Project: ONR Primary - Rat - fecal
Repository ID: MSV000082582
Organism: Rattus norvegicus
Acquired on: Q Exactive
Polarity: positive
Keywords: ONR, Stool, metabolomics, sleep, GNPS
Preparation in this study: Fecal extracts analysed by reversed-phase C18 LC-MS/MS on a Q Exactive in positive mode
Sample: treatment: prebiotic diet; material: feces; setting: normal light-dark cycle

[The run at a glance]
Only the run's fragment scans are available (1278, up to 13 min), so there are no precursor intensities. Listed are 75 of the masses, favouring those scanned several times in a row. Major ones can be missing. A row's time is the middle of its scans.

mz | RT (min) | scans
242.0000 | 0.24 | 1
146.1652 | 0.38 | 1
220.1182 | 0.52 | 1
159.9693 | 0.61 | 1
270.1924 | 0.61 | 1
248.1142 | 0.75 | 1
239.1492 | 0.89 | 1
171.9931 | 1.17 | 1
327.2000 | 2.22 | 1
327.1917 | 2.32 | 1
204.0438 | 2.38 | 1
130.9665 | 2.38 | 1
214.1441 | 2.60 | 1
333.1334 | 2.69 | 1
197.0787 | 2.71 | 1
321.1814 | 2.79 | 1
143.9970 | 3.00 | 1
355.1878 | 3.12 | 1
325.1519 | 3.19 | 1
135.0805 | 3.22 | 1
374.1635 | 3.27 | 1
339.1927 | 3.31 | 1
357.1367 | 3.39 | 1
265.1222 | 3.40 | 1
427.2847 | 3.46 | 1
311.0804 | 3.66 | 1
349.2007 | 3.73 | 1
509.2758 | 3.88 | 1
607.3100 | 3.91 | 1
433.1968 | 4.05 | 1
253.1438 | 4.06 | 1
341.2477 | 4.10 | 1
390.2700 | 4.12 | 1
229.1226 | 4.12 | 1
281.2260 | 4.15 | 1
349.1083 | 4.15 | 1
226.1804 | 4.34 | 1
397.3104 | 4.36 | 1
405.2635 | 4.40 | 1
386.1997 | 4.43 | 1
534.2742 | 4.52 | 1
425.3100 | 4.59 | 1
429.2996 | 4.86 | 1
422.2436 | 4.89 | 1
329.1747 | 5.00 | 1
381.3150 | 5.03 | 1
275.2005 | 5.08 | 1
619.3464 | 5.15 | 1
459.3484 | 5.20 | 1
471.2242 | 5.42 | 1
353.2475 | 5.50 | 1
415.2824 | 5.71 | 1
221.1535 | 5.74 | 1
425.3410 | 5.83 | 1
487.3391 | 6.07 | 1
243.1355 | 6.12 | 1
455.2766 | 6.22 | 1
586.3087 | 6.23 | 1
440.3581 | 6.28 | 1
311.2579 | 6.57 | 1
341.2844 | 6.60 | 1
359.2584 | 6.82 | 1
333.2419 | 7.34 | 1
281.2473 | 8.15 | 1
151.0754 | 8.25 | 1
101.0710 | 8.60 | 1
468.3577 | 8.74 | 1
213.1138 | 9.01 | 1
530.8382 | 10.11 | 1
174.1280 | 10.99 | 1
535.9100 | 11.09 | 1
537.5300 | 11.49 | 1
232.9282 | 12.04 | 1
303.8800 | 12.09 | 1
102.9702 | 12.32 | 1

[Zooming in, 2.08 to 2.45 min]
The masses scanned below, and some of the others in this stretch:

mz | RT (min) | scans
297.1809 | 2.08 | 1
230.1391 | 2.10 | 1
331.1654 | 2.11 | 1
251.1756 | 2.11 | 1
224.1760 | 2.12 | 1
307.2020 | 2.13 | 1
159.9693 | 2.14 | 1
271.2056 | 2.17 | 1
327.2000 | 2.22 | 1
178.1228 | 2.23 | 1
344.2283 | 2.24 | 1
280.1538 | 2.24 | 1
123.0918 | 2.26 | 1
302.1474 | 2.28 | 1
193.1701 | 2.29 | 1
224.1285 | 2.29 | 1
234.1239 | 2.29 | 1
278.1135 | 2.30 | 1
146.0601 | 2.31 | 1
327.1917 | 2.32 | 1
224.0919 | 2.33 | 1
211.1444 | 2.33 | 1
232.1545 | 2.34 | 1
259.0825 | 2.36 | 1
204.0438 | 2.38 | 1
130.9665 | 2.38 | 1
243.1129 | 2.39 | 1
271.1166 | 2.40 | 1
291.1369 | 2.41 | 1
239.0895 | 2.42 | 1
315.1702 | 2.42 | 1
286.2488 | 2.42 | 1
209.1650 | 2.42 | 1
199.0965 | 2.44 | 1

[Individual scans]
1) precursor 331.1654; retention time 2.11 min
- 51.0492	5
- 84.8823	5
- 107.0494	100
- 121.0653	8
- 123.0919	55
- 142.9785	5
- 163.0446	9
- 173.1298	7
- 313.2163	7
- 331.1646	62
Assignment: Fragments with one fitting formula: 123.0919 C7H11N2+, 121.0653 C8H9O+, 107.0494 C7H7O+. Ranked ion formulas (unconfirmed): C18H23N2O4+ 0.55. If right, neutral C18H22N2O4, [M+H]+. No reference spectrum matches.

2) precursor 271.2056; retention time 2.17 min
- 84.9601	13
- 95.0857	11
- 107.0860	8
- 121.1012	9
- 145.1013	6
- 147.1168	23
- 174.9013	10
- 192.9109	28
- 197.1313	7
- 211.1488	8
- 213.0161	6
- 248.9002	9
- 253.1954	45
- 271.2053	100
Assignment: Composition C19H27O+; not identified further. Confidence 0.97.
Structure candidates, most likely first:
  CC12CC=CCC1CCC1C2=CCC2CCC(=O)C21C as [M+H]+, p=13%
  C=C1CCC2C(=CCC3C2CCC2(C)C(=O)CCC32)C1 as [M+H]+, p=11%
  Dehydroepiandrosterone, CC12CCC3C(CC=C4CC(O)CCC43C)C1CCC2=O as [M+H-H2O]+, p=10%
  Androsta-3,5-dien-17-one, CC12CCC3C(CC=C4C=CCCC43C)C1CCC2=O as [M+H]+, p=9%
  androstanedione, CC12CCC3C(CCC4CC(=O)CCC43C)C1CCC2=O as [M+H-H2O]+, p=4%
  none of these, p=53%

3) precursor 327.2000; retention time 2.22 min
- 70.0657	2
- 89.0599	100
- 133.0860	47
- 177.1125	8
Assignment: heptaethylene glycol, OCCOCCOCCOCCOCCOCCOCCO; C14H30O8, [M+H]+. No standard was run. Confidence 0.98. Class: Organooxygen compounds.
Structure candidates for C14H30O8 [M+H]+, most likely first:
  heptaethylene glycol, OCCOCCOCCOCCOCCOCCOCCO, p=98%
  none of these, p=2%

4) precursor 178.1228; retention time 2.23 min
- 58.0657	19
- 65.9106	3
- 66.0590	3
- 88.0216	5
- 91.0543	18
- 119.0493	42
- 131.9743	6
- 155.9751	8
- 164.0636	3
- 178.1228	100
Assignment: Composition C11H16NO+; not identified further. Confidence 1.00.
Structure candidates for C11H16NO [M]+, most likely first:
  trimethyl(phenacyl)azanium, C[N+](C)(C)CC(=O)c1ccccc1, p=23%
  (3-formylphenyl)methyl-trimethylazanium, C[N+](C)(C)Cc1cccc(C=O)c1, p=18%
  (2-formylphenyl)methyl-trimethylazanium, C[N+](C)(C)Cc1ccccc1C=O, p=17%
  (4-formylphenyl)methyl-trimethylazanium, C[N+](C)(C)Cc1ccc(C=O)cc1, p=4%
  none of these, p=38%

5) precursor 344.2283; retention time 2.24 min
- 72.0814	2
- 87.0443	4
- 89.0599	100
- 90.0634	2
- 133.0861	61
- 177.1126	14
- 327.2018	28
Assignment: heptaethylene glycol, OCCOCCOCCOCCOCCOCCOCCO; C14H30O8, [M+NH4]+. No standard was run. Confidence 0.96. Class: Organooxygen compounds.
Structure candidates for C14H30O8 [M+NH4]+, most likely first:
  heptaethylene glycol, OCCOCCOCCOCCOCCOCCOCCO, p=96%
  none of these, p=4%

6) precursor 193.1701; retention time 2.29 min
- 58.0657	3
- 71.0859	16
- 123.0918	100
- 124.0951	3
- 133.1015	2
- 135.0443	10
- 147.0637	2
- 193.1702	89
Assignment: Ion formula probably C12H21N2+. Confidence 0.88.

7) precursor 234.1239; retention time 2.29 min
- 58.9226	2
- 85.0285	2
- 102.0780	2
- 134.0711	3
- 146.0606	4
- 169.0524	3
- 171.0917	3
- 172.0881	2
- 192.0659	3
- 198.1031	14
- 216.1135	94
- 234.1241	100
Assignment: Ion formula probably C12H16N3O2+. Confidence 0.62.

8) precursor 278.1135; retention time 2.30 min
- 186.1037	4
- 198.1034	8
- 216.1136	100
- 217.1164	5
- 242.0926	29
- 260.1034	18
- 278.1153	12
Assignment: C13H16N3O4+; most likely C13H15N3O4 as [M+H]+. No structure assigned. Confidence 0.72.

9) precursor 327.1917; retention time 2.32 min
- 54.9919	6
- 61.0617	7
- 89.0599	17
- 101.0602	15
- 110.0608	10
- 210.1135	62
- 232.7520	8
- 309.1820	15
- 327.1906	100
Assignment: Ion formula probably C16H27N2O5+. Confidence 0.72.

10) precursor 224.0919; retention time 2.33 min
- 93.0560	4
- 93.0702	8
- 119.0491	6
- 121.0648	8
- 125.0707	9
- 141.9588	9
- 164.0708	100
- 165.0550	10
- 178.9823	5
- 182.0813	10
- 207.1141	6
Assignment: Composition C11H14NO4+; not identified further. Confidence 1.00.

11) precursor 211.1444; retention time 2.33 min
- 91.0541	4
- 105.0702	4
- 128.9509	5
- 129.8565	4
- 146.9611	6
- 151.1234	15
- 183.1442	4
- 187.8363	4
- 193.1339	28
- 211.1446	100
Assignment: C11H19N2O2+; most likely C11H18N2O2 as [M+H]+. No structure assigned. Confidence 0.96.

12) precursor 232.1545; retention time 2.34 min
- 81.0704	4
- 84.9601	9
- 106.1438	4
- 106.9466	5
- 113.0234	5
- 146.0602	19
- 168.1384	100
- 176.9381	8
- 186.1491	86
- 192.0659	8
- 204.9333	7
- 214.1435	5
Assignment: Composition C11H22NO4+; not identified further. Confidence 1.00.

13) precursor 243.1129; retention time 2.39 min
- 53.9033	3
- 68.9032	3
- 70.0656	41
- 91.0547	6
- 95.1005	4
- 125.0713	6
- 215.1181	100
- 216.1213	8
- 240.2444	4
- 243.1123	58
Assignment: C14H15N2O2+; most likely C14H14N2O2 as [M+H]+. No structure assigned. Confidence 0.83. Class: Carboxylic acids and derivatives.
Structure candidates, most likely first:
  O=C1NC(=Cc2ccccc2)C(=O)N2CCCC12 as [M+H]+, p=41%
  cyclo(-L-Phe-D-6-Hyp), O=C1C(Cc2ccccc2)N=C(O)C2(O)CCCN12 as [M+H-H2O]+, p=10%
  O=C1NC(C(O)c2ccccc2)C(=O)N2CCCC12 as [M+H-H2O]+, p=6%
  Penicillatide B, O=C1NC(O)(Cc2ccccc2)C(=O)N2CCCC12 as [M+H-H2O]+, p=4%
  none of these, p=39%

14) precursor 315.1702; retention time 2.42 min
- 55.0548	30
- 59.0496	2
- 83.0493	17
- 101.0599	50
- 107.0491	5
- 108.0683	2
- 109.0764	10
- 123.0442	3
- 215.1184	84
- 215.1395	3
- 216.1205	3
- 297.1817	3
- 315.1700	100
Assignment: Ion formula probably C18H23N2O3+. Confidence 0.70.

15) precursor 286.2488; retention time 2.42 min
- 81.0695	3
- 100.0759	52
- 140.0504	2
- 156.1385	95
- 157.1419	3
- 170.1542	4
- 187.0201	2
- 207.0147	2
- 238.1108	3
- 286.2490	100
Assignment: C15H32N3O2+; most likely C15H31N3O2 as [M+H]+. No structure assigned. Confidence 0.91.
Structure candidates for C15H31N3O2 [M+H]+, most likely first:
  CCCCCC(=O)NCCCCNCCCNC(C)=O (in silico), p=9%
  CC(=O)NCCCCNCCCNC(=O)C(C)C(C)C (in silico), p=4%
  CCCCCC(=O)NCCCNCCCCNC(C)=O (in silico), p=4%
  CC(=O)NCCCNCCCCNC(=O)C(C)C(C)C (in silico), p=3%
  none of these, p=80%

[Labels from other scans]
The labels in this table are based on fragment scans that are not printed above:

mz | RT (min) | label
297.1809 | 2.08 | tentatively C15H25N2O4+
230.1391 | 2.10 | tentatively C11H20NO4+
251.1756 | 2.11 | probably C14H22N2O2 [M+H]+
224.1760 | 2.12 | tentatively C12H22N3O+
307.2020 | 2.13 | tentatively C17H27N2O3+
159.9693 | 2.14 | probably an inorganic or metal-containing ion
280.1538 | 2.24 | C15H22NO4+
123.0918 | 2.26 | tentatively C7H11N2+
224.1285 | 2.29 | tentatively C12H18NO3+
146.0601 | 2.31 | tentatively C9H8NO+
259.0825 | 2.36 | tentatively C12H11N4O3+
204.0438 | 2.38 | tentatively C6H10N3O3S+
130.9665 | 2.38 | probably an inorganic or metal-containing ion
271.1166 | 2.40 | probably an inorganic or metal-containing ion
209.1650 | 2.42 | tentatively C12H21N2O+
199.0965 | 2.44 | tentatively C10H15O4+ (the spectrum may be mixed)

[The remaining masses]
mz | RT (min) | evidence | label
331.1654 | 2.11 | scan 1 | unknown
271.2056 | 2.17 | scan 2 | C19H27O+
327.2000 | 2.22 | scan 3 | heptaethylene glycol, C14H30O8 [M+H]+, usually a lab contaminant
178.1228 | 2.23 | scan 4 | C11H16NO+
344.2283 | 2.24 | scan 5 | heptaethylene glycol, C14H30O8 [M+NH4]+, usually a lab contaminant
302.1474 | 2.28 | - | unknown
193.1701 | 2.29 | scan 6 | tentatively C12H21N2+
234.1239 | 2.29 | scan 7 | tentatively C12H16N3O2+
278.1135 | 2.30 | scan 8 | probably C13H15N3O4 [M+H]+
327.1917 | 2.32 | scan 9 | tentatively C16H27N2O5+
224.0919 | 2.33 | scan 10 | C11H14NO4+
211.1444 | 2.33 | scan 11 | probably C11H18N2O2 [M+H]+
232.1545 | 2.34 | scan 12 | C11H22NO4+
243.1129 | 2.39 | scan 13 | probably C14H14N2O2 [M+H]+
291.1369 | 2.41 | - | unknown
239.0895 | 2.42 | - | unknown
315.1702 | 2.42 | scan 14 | tentatively C18H23N2O3+
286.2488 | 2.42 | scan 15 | probably C15H31N3O2 [M+H]+